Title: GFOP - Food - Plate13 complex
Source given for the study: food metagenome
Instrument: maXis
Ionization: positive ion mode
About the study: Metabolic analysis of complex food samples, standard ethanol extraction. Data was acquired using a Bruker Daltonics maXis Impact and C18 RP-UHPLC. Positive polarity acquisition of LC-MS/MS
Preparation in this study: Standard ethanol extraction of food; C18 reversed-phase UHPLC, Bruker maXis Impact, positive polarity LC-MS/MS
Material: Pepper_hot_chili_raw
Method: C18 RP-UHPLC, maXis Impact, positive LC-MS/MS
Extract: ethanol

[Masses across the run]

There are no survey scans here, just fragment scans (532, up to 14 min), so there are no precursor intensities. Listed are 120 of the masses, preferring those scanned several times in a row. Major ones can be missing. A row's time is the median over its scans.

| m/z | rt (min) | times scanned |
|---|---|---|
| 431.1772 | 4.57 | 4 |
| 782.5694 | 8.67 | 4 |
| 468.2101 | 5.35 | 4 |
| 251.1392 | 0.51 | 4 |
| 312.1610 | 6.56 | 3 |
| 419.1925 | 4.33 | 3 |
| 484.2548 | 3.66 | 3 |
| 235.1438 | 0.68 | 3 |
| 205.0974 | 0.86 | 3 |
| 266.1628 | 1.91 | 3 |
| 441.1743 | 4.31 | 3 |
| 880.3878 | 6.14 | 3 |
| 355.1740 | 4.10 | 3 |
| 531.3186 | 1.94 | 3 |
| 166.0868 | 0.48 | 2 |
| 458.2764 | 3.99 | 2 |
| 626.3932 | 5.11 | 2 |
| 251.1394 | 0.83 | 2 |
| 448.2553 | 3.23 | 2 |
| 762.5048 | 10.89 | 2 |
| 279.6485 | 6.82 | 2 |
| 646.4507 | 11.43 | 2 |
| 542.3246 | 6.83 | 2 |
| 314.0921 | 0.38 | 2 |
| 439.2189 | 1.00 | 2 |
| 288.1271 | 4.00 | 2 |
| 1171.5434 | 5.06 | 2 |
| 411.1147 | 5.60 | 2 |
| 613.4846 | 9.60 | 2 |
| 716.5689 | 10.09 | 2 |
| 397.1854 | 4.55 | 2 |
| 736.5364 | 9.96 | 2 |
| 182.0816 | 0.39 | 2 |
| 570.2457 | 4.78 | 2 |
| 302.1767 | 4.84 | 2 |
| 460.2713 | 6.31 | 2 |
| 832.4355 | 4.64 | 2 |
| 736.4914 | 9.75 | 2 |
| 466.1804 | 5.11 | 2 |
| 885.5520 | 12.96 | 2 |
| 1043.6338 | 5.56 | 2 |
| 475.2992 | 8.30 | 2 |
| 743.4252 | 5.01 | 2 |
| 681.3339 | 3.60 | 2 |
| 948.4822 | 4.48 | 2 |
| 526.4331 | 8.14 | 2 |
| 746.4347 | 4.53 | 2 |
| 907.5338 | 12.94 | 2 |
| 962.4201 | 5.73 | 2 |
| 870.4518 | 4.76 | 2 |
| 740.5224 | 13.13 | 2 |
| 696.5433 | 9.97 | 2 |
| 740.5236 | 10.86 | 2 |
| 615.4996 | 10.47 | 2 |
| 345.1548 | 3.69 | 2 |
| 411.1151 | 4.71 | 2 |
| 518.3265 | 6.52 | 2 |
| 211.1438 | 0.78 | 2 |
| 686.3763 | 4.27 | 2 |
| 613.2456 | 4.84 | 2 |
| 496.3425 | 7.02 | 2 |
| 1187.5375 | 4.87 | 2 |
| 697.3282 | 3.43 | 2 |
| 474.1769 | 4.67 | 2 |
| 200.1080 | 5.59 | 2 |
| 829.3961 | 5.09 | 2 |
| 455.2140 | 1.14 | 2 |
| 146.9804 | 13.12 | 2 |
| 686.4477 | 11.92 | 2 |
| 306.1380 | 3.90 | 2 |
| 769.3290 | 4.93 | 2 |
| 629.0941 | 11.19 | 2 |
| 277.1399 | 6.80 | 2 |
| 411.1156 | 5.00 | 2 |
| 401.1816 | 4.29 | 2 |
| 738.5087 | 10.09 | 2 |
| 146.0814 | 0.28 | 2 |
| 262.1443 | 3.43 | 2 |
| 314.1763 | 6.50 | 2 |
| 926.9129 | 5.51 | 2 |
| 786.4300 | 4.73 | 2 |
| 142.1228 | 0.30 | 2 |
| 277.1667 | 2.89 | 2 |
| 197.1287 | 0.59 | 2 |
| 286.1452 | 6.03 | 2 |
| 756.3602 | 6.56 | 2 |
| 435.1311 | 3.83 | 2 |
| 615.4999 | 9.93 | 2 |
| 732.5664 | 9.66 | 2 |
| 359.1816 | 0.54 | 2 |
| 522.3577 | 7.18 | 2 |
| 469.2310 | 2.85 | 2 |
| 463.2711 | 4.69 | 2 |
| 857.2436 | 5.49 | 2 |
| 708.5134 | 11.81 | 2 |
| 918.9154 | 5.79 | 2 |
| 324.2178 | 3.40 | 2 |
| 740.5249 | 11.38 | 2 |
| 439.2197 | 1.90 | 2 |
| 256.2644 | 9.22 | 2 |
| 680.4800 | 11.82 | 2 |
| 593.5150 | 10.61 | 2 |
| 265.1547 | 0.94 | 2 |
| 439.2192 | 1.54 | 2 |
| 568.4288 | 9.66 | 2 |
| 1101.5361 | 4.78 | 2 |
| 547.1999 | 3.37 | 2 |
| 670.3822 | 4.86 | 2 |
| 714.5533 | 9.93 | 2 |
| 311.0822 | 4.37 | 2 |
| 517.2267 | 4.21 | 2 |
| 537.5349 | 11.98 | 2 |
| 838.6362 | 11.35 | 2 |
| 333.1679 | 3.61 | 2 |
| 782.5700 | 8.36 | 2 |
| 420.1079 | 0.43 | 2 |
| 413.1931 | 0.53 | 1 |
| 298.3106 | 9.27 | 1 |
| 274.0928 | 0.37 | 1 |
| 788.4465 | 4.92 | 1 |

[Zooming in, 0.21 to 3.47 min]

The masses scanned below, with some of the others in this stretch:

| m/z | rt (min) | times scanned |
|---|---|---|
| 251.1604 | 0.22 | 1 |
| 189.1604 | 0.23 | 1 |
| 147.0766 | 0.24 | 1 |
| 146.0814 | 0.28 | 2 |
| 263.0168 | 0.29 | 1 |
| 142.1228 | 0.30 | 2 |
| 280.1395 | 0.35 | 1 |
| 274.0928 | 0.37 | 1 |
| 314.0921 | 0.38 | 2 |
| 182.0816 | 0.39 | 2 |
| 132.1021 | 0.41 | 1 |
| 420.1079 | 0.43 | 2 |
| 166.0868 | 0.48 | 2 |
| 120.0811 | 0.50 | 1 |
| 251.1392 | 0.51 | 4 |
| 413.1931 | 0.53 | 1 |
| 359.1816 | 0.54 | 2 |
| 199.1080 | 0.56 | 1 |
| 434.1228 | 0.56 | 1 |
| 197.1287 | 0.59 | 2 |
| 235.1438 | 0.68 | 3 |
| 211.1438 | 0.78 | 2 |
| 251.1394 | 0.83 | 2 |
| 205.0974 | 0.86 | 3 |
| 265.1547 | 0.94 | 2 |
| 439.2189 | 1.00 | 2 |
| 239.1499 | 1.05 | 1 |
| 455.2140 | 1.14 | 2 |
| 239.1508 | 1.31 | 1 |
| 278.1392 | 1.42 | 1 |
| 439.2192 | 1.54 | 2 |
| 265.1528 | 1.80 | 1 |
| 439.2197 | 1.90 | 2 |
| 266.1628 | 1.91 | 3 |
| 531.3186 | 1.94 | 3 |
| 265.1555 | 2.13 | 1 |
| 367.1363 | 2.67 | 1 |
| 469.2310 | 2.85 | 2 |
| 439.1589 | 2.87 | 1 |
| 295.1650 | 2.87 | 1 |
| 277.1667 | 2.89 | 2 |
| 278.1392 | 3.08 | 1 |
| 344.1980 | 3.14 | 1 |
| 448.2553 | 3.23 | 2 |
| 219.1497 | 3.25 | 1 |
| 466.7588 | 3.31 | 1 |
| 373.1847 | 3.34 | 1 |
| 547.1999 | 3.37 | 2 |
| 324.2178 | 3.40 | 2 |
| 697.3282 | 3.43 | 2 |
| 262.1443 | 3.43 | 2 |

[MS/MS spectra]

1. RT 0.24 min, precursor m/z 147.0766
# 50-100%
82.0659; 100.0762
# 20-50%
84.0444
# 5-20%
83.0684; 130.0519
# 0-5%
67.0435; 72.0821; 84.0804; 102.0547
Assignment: The ion is C5H11N2O3+.

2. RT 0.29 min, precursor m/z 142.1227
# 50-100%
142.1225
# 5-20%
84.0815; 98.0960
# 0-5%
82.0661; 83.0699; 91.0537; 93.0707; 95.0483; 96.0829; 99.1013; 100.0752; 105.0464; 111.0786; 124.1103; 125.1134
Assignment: Tentatively Tropine, CN1C2CCC1CC(O)C2 (C8H15NO, [M+H]+).
Fragment ions: m/z 82.0661 C5H8N+ loss of C3H8O | m/z 84.0815 C5H10N+ loss of C3H6O | m/z 93.0707 C7H9+ | m/z 98.0960 C6H12N+ loss of C2H4O | m/z 100.0752 C5H10NO+ loss of C3H6 | m/z 142.1225 C8H16NO+ (precursor)
Structure candidates for C8H15NO [M+H]+, most likely first: Tropine, CN1C2CCC1CC(O)C2 (0.67) | other (0.33)

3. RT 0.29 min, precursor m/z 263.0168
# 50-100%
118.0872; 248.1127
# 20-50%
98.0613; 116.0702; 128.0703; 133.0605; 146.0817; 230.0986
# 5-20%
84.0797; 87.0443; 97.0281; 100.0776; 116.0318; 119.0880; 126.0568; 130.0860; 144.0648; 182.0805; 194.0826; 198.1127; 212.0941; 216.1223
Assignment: Formula: undetermined. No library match.

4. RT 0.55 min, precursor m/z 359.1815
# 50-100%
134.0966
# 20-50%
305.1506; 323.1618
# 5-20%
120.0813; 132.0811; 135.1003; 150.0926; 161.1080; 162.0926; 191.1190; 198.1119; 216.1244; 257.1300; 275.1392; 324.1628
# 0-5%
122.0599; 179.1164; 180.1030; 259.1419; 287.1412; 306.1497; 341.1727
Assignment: Ion C16H27N2O7+, likely [M+H]+ of C16H26N2O7; structure open.
Fragment ions: m/z 120.0813 C8H10N+ | m/z 132.0811 C9H10N+ | m/z 134.0966 C9H12N+ | m/z 150.0926 C9H12NO+ | m/z 161.1080 C10H13N2+ loss of C6H14O7 | m/z 162.0926 C10H12NO+ loss of C6H15NO6 | m/z 180.1030 C10H14NO2+ loss of C6H13NO5 | m/z 191.1190 C11H15N2O+ loss of C5H12O6 | m/z 198.1119 C10H16NO3+ loss of C6H11NO4 | m/z 216.1244 C10H18NO4+ loss of C6H9NO3 | m/z 257.1300 C15H17N2O2+ | m/z 275.1392 C15H19N2O3+ | m/z 287.1412 C16H19N2O3+ | m/z 305.1506 C16H21N2O4+ loss of 3 H2O | m/z 323.1618 C16H23N2O5+ loss of 2 H2O | m/z 341.1727 C16H25N2O6+ loss of H2O
Structure candidates for C16H26N2O7 [M+H]+, most likely first: O=Cc1ccc(CO)n1CCCCNCC(=O)C(O)C(O)C(O)CO (in silico) (0.15) | other (0.85)

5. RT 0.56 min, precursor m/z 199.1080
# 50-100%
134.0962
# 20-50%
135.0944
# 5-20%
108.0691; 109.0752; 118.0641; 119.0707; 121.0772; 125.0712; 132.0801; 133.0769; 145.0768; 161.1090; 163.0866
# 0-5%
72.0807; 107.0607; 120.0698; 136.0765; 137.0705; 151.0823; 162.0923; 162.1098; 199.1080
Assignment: The ion is C9H15N2O3+. This scan alone may not settle the call.

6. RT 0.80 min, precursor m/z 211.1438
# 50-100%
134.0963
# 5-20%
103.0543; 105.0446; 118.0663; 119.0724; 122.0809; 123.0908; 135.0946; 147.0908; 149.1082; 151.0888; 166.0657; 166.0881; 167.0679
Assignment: Fragments with one fitting formula: 103.0543 C8H7+. Formula candidates: C11H19N2O2+ 0.27. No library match.

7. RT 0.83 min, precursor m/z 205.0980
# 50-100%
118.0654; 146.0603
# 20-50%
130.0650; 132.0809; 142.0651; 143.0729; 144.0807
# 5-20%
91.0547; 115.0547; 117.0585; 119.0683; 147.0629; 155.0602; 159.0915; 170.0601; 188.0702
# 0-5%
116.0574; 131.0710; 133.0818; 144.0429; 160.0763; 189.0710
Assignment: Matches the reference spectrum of Tryptophan. Formula C11H12N2O2, ion [M+H]+, structure NC(Cc1c[nH]c2ccccc12)C(=O)O.
Fragment ions: m/z 91.0547 C7H7+ loss of C4H6N2O2 | m/z 115.0547 C9H7+ loss of C2H6N2O2 | m/z 118.0654 C8H8N+ (piece *c1c[nH]c2ccccc12) | m/z 130.0650 C9H8N+ indolylmethyl (quinolinium) | m/z 132.0809 C9H10N+ (piece *Cc1c[nH]c2ccccc12) | m/z 142.0651 C10H8N+ loss of CH5NO2 | m/z 143.0729 C10H9N+• | m/z 144.0807 C10H10N+ loss of CH3NO2 | m/z 146.0603 C9H8NO+ loss of C2H5NO | m/z 159.0915 C10H11N2+ tryptophan immonium | m/z 170.0601 C11H8NO+ loss of H2O + NH3 | m/z 188.0702 C11H10NO2+ loss of NH3

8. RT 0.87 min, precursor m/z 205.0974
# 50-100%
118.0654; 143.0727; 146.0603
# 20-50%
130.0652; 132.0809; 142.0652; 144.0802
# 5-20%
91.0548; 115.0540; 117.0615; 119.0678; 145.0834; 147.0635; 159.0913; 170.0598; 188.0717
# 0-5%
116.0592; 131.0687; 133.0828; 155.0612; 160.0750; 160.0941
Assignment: Level 2: Tryptophan | C11H12N2O2 | [M+H]+ | NC(Cc1c[nH]c2ccccc12)C(=O)O.
Fragment ions: m/z 91.0548 C7H7+ loss of C4H6N2O2 | m/z 115.0540 C9H7+ loss of C2H6N2O2 | m/z 118.0654 C8H8N+ (piece *c1c[nH]c2ccccc12) | m/z 130.0652 C9H8N+ indolylmethyl (quinolinium) | m/z 132.0809 C9H10N+ (piece *Cc1c[nH]c2ccccc12) | m/z 142.0652 C10H8N+ loss of CH5NO2 | m/z 143.0727 C10H9N+• | m/z 144.0802 C10H10N+ loss of CH3NO2 | m/z 146.0603 C9H8NO+ loss of C2H5NO | m/z 159.0913 C10H11N2+ tryptophan immonium | m/z 170.0598 C11H8NO+ loss of H2O + NH3 | m/z 188.0717 C11H10NO2+ loss of NH3

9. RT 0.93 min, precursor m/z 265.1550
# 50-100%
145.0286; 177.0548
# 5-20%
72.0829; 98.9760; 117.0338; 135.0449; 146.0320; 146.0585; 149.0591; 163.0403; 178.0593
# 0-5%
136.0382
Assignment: Level 3: C14H20N2O3 | [M+H]+ | Feruloylputrescine or isomer | COc1cc(C=CC(=O)NCCCCN)ccc1O.
Fragment ions: m/z 117.0338 C8H5O+ loss of C6H16N2O2 | m/z 135.0449 C8H7O2+ loss of C6H14N2O | m/z 145.0286 C9H5O2+ | m/z 177.0548 C10H9O3+ loss of C4H12N2

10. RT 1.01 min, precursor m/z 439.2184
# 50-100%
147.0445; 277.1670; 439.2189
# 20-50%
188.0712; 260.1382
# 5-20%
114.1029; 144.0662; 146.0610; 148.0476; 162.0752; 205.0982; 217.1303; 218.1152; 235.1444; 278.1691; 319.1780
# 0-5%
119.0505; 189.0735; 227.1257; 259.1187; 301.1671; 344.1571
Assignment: Ion C20H31N4O7+, likely [M+H]+ of C20H30N4O7; structure open.
Fragment ions: m/z 114.1029 C5H12N3+ | m/z 144.0662 C6H10NO3+ | m/z 146.0610 C9H8NO+ | m/z 147.0445 C9H7O2+ | m/z 188.0712 C11H10NO2+ | m/z 205.0982 C11H13N2O2+ | m/z 217.1303 C8H17N4O3+ | m/z 218.1152 C8H16N3O4+ | m/z 235.1444 C13H19N2O2+ | m/z 277.1670 C14H21N4O2+ loss of C6H10O5 | m/z 439.2189 C20H31N4O7+ (precursor)
Structure candidates for C20H30N4O7 [M+H]+, most likely first: N=C(N)NCCCCNC(=O)C=Cc1ccc(OC2OC(CO)C(O)C(O)C2O)cc1 (in silico) (0.18) | N=C(N)NCCCCNC(=O)C=Cc1ccccc1OC1OC(CO)C(O)C(O)C1O (in silico) (0.03) | other (0.79)

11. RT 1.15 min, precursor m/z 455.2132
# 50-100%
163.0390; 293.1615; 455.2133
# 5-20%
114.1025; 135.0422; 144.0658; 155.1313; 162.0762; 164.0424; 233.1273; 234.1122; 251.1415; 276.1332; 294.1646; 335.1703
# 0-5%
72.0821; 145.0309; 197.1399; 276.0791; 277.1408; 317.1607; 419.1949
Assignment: Ion C20H31N4O8+, likely [M+H]+ of C20H30N4O8; structure open.
Fragment ions: m/z 114.1025 C5H12N3+ | m/z 144.0658 C6H10NO3+ | m/z 162.0762 C6H12NO4+ | m/z 163.0390 C9H7O3+ | m/z 251.1415 C13H19N2O3+ | m/z 277.1408 C11H21N2O6+ loss of C9H10N2O2 | m/z 293.1615 C14H21N4O3+ loss of C6H10O5 | m/z 455.2133 C20H31N4O8+ (precursor)

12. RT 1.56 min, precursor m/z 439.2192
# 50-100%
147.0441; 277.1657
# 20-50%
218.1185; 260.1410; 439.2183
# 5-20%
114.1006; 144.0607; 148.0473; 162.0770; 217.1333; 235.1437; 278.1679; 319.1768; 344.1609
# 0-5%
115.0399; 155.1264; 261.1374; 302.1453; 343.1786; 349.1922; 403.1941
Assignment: Ion C20H31N4O7+, likely [M+H]+ of C20H30N4O7; structure open.
Fragment ions: m/z 147.0441 C9H7O2+ | m/z 162.0770 C6H12NO4+ | m/z 217.1333 C13H17N2O+ | m/z 218.1185 C13H16NO2+ | m/z 235.1437 C13H19N2O2+ | m/z 260.1410 C14H18N3O2+ loss of C6H13NO5 | m/z 344.1609 C18H22N3O4+ | m/z 439.2183 C20H31N4O7+ (precursor)
Structure candidates for C20H30N4O7 [M+H]+, most likely first: N=C(NCCCCNC(=O)C=Cc1ccc(O)cc1)NC1OC(CO)C(O)C(O)C1O (in silico) (0.15) | other (0.85)

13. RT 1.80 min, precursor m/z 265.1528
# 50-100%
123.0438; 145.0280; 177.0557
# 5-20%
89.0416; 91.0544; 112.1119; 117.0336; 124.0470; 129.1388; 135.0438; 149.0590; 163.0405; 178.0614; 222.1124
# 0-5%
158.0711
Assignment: Fragments with one fitting formula: 129.1388 C7H17N2+, 112.1119 C7H14N+. Formula: undetermined. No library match.

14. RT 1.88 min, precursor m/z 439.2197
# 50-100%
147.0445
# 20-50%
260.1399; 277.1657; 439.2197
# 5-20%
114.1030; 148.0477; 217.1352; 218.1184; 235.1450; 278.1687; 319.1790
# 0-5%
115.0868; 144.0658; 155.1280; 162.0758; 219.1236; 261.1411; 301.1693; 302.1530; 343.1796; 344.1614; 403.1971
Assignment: Ion C20H31N4O7+, likely [M+H]+ of C20H30N4O7; structure open. Class: Cinnamic acids and derivatives.
Fragment ions: m/z 114.1030 C5H12N3+ | m/z 144.0658 C6H10NO3+ | m/z 147.0445 C9H7O2+ | m/z 217.1352 C13H17N2O+ | m/z 218.1184 C13H16NO2+ | m/z 235.1450 C13H19N2O2+ | m/z 260.1399 C14H18N3O2+ loss of C6H13NO5 | m/z 319.1790 C16H23N4O3+ loss of C4H8O4 | m/z 439.2197 C20H31N4O7+ (precursor)
Structure candidates for C20H30N4O7 [M+H]+, most likely first: N=C(NCCCCNC(=O)C=Cc1ccc(O)cc1)NC1OC(CO)C(O)C(O)C1O (in silico) (0.15) | other (0.85)

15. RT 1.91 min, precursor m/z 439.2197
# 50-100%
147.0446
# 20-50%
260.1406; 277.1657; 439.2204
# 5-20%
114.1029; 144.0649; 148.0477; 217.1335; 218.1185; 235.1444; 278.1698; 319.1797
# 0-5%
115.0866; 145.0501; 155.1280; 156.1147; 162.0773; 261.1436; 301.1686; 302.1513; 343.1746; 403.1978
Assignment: Ion C20H31N4O7+, likely [M+H]+ of C20H30N4O7; structure open. Class: Cinnamic acids and derivatives.
Fragment ions: m/z 114.1029 C5H12N3+ | m/z 147.0446 C9H7O2+ | m/z 162.0773 C6H12NO4+ | m/z 217.1335 C13H17N2O+ | m/z 218.1185 C13H16NO2+ | m/z 235.1444 C13H19N2O2+ | m/z 260.1406 C14H18N3O2+ loss of C6H13NO5 | m/z 439.2204 C20H31N4O7+ (precursor)
Structure candidates for C20H30N4O7 [M+H]+, most likely first: N=C(NCCCCNC(=O)C=Cc1ccc(O)cc1)NC1OC(CO)C(O)C(O)C1O (in silico) (0.15) | other (0.85)

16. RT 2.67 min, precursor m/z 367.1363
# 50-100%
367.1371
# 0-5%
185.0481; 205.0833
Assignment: Ion C16H24NaO8+, likely [M+Na]+ of C16H24O8; structure open.
Fragment ions: m/z 205.0833 C10H14NaO3+ loss of C6H10O5 | m/z 367.1371 C16H24NaO8+ (precursor)
Structure candidates for C16H24O8 [M+Na]+, most likely first: Dihydroconiferin, COc1cc(CCCO)ccc1OC1OC(CO)C(O)C(O)C1O (0.14) | other (0.86)

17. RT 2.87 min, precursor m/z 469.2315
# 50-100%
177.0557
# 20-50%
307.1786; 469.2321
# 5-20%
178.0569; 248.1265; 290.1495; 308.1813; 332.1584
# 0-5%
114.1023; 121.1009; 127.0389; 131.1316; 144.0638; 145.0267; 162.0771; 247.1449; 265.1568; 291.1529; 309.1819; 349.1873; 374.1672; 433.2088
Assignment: Ion C21H33N4O8+, likely [M+H]+ of C21H32N4O8; structure open.
Fragment ions: m/z 177.0557 C10H9O3+ | m/z 247.1449 C14H19N2O2+ | m/z 290.1495 C15H20N3O3+ loss of C6H13NO5 | m/z 307.1786 C15H23N4O3+ loss of C6H10O5 | m/z 469.2321 C21H33N4O8+ (precursor)

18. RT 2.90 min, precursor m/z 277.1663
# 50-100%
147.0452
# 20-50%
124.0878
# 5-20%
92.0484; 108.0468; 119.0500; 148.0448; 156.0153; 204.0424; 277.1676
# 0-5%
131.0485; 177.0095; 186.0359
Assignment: Tentatively Coumaroyl agmatine, NC(N)=NCCCCNC(=O)C=Cc1ccc(O)cc1 (C14H20N4O2, [M+H]+).
Fragment ions: m/z 119.0500 C8H7O+ loss of C6H14N4O | m/z 124.0878 C6H10N3+ loss of C8H11NO2 | m/z 147.0452 C9H7O2+ loss of C5H14N4 | m/z 277.1676 C14H21N4O2+ (precursor)
Structure candidates for C14H20N4O2 [M+H]+, most likely first: Coumaroyl agmatine, NC(N)=NCCCCNC(=O)C=Cc1ccc(O)cc1 (0.67) | other (0.33)

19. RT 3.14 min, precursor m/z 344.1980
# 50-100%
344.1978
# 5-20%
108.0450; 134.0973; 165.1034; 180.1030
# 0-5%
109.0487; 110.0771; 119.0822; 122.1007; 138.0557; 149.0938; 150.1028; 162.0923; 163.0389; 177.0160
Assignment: Formula candidates: C19H26N3O3+ 0.76. The first would be C19H25N3O3 as [M+H]+. If C19H26N3O3+: assigned product ions: 180.1030 C10H14NO2+, 165.1034 C9H13N2O+, 163.0389 C9H7O3+, 162.0923 C10H12NO+, 150.1028 C8H12N3+, 149.0938 C5H13N2O3+, 138.0557 C7H8NO2+, 134.0973 C9H12N+, 119.0822 C4H11N2O2+, 108.0450 C6H6NO+. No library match.

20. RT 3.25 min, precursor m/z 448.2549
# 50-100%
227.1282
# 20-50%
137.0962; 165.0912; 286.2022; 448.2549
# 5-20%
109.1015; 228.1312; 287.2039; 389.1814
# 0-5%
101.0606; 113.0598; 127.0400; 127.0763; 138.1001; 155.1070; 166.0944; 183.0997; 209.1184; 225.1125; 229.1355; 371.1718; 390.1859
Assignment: Precursor loses C3H9N to 389.1814, C6H10O5 to 286.2022. Fragments with one fitting formula: 109.1015 C8H13+. Formula: undetermined. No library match.

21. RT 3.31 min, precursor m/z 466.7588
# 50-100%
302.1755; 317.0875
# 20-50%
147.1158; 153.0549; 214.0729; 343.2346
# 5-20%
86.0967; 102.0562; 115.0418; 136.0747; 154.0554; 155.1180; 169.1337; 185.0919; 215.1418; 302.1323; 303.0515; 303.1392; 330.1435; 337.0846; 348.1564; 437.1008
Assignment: Fragments with one fitting formula: 102.0562 C4H8NO2+, 86.0967 C5H12N+. Formula: undetermined. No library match.

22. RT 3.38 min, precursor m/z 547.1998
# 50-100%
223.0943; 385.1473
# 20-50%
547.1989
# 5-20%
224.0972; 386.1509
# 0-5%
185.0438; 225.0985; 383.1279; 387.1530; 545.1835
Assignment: Ion C22H36NaO14+, likely [M+Na]+ of C22H36O14; structure open.
Fragment ions: m/z 223.0943 C10H16NaO4+ | m/z 385.1473 C16H26NaO9+ loss of C6H10O5 | m/z 547.1989 C22H36NaO14+ (precursor)

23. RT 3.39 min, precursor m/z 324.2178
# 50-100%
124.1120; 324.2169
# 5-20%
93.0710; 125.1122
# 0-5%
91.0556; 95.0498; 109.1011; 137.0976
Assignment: Ion C18H30NO4+, likely [M+H]+ of C18H29NO4; structure open.
Fragment ions: m/z 91.0556 C7H7+ | m/z 93.0710 C7H9+ | m/z 124.1120 C8H14N+ | m/z 324.2169 C18H30NO4+ (precursor)
Structure candidates for C18H29NO4 [M+H]+, most likely first: CN1C2CCC1CC(OC(=O)C1C(O)C(O)C3CC1C3(C)C)C2 (0.16) | other (0.84)

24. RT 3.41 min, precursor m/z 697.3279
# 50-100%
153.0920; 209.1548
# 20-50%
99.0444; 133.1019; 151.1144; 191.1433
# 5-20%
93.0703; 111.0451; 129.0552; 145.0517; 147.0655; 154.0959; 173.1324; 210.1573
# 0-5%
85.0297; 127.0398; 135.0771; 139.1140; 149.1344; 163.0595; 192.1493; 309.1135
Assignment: The ion is C31H53O17+.
Fragment ions: m/z 85.0297 C4H5O2+ | m/z 93.0703 C7H9+ | m/z 99.0444 C5H7O2+ | m/z 111.0451 C6H7O2+ | m/z 127.0398 C6H7O3+ | m/z 129.0552 C6H9O3+ | m/z 133.1019 C10H13+ | m/z 147.0655 C6H11O4+ | m/z 153.0920 C9H13O2+ | m/z 173.1324 C13H17+ | m/z 191.1433 C13H19O+ | m/z 209.1548 C13H21O2+ | m/z 309.1135 C19H17O4+

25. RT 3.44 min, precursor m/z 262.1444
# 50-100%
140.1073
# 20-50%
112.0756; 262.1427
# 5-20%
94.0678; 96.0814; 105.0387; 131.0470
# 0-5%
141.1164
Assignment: Ion C15H20NO3+, likely [M+H]+ of C15H19NO3; structure open.
Fragment ions: m/z 96.0814 C6H10N+ loss of C9H10O3 | m/z 112.0756 C6H10NO+ loss of C9H10O2 | m/z 140.1073 C8H14NO+ loss of C7H6O2 | m/z 262.1427 C15H20NO3+ (precursor)
Structure candidates for C15H19NO3 [M+H]+, most likely first: CN1C2CC(OC(=O)c3ccccc3)CC1C(O)C2 (0.19) | CN1C2CC(O)CC1C(OC(=O)c1ccccc1)C2 (0.10) | other (0.71)

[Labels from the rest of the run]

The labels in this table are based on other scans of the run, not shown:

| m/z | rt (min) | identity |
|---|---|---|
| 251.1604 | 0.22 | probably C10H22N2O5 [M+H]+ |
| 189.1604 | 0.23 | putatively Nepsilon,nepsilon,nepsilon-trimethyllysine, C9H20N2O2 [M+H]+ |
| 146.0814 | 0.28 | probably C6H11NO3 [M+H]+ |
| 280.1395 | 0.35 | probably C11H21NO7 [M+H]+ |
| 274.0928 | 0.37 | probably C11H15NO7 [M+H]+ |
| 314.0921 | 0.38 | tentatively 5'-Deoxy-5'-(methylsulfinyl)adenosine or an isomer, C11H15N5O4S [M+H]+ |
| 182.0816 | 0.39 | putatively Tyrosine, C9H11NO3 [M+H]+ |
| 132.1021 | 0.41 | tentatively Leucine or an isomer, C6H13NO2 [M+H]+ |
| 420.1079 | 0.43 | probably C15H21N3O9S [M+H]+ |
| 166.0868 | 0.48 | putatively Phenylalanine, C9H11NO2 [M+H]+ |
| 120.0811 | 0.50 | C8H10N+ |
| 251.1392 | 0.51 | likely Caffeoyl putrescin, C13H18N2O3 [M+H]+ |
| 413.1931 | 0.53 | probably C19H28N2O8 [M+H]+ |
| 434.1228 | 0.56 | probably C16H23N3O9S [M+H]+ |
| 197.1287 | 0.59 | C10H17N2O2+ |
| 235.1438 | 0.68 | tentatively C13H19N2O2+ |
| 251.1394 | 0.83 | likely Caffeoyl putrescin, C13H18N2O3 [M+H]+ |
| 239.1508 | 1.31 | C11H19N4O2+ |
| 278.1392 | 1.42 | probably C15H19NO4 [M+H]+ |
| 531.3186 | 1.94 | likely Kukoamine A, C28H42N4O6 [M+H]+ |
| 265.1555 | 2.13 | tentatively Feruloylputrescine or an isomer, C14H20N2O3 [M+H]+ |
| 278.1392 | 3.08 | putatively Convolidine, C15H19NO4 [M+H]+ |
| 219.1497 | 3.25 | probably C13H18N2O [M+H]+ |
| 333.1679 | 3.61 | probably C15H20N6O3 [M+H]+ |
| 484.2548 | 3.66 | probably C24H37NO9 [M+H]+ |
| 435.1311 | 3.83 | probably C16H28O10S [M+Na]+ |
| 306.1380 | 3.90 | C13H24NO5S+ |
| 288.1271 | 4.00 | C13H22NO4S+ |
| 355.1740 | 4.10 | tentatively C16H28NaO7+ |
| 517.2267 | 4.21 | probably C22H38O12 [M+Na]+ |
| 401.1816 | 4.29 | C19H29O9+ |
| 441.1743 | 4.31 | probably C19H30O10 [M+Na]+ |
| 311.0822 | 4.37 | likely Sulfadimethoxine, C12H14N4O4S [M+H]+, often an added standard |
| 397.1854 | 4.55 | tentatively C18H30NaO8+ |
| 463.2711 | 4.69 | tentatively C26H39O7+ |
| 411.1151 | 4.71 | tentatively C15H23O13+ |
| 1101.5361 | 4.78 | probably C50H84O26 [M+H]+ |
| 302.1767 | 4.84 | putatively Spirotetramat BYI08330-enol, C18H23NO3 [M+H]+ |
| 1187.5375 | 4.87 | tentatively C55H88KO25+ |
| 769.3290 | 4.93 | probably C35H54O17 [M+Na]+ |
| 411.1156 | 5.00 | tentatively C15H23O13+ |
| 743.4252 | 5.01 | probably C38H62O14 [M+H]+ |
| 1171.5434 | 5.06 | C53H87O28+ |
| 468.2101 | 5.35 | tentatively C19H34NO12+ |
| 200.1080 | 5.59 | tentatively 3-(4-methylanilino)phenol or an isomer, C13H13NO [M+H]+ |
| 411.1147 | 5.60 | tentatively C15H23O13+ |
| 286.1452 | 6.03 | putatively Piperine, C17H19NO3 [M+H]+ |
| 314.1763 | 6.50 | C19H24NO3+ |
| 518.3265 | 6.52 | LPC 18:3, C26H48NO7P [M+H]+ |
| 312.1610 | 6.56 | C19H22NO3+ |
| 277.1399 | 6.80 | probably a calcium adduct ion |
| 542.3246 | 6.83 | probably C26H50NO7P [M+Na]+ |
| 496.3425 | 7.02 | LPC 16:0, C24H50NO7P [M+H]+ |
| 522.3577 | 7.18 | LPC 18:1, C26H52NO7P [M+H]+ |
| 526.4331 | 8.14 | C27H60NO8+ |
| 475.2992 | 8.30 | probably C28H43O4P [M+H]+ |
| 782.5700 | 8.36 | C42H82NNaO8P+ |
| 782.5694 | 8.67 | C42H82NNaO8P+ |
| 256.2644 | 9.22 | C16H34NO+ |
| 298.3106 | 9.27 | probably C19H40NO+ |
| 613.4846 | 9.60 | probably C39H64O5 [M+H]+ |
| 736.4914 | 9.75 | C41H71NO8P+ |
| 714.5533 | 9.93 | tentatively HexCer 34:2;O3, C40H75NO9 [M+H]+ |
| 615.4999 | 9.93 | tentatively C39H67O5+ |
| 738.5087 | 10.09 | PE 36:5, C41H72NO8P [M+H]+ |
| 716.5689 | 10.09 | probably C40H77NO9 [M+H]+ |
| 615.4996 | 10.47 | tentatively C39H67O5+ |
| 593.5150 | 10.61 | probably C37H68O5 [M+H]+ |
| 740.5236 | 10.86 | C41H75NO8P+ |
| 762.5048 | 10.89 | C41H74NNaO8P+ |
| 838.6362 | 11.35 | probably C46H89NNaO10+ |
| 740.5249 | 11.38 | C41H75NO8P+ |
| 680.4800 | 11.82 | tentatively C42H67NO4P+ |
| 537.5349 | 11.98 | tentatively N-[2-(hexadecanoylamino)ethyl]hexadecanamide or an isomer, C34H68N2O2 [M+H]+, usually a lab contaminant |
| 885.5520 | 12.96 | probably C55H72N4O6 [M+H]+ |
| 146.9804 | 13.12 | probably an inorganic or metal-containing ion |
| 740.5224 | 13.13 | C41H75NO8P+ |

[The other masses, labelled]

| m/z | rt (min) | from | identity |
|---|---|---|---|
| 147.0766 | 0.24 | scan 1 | probably C5H11N2O3+ |
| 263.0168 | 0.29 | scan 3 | unassigned |
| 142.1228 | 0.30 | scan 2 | tentatively Tropine, C8H15NO [M+H]+ |
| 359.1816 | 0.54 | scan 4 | probably C16H26N2O7 [M+H]+ |
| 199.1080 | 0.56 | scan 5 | probably C9H15N2O3+ |
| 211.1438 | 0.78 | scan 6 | unassigned |
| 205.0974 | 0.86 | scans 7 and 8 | putatively Tryptophan, C11H12N2O2 [M+H]+ |
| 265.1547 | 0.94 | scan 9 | tentatively Feruloylputrescine or an isomer, C14H20N2O3 [M+H]+ |
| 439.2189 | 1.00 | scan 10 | probably C20H30N4O7 [M+H]+ |
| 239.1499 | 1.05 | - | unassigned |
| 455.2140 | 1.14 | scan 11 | probably C20H30N4O8 [M+H]+ |
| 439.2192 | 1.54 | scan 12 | probably C20H30N4O7 [M+H]+ |
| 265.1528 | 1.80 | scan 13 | unassigned |
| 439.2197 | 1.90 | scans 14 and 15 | probably C20H30N4O7 [M+H]+ |
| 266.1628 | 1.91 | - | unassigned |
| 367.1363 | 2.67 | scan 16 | probably C16H24O8 [M+Na]+ |
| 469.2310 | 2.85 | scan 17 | probably C21H32N4O8 [M+H]+ |
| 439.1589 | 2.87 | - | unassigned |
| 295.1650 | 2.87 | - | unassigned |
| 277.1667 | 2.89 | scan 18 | tentatively Coumaroyl agmatine, C14H20N4O2 [M+H]+ |
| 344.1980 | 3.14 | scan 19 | unassigned |
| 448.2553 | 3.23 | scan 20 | unassigned |
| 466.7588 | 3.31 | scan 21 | unassigned |
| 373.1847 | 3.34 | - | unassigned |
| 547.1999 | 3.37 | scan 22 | probably C22H36O14 [M+Na]+ |
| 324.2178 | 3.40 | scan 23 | probably C18H29NO4 [M+H]+ |
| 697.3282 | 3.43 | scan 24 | C31H53O17+ |
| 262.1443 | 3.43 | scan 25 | probably C15H19NO3 [M+H]+ |
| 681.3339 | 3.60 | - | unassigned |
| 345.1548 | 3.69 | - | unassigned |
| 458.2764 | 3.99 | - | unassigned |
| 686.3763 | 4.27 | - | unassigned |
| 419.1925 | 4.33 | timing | probably [M+H]+ of the molecule that gives 441.1743 (C19H30O10) |
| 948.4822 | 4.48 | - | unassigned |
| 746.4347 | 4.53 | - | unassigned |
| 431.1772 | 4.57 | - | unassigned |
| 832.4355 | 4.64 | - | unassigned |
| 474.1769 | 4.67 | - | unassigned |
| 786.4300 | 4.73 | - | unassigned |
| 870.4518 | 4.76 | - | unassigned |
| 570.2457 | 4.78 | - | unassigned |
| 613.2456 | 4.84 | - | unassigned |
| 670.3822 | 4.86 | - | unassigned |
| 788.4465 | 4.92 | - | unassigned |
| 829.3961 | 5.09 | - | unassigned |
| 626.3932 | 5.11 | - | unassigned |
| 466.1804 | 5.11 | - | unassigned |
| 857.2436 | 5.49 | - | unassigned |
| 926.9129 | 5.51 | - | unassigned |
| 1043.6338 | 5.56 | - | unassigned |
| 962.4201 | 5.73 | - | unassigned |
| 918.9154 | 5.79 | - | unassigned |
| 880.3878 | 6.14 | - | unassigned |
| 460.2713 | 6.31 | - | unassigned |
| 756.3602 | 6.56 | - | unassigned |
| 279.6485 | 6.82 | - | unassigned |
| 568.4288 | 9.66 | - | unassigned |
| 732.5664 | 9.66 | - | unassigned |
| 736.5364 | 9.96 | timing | probably [M+Na]+ of the molecule that gives 714.5533 (tentatively HexCer 34:2;O3) |
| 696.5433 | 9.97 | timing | probably [M+H-H2O]+ of the molecule that gives 714.5533 (tentatively HexCer 34:2;O3) |
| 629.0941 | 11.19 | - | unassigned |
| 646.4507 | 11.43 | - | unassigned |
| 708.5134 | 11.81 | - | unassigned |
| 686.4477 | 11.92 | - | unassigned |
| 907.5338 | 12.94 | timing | probably [M+Na]+ of the molecule that gives 885.5520 (C55H72N4O6) |

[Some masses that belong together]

- At 4.31 min, 2 masses probably come from one molecule, C19H30O10: 441.1743 [M+Na]+ and 419.1925 [M+H]+.
- At 9.93 min, 3 masses probably come from one molecule, tentatively HexCer 34:2;O3 (C40H75NO9): 714.5533 [M+H]+, 736.5364 [M+Na]+ and 696.5433 [M+H-H2O]+.
- At 12.96 min, 2 masses probably come from one molecule, C55H72N4O6: 885.5520 [M+H]+ and 907.5338 [M+Na]+.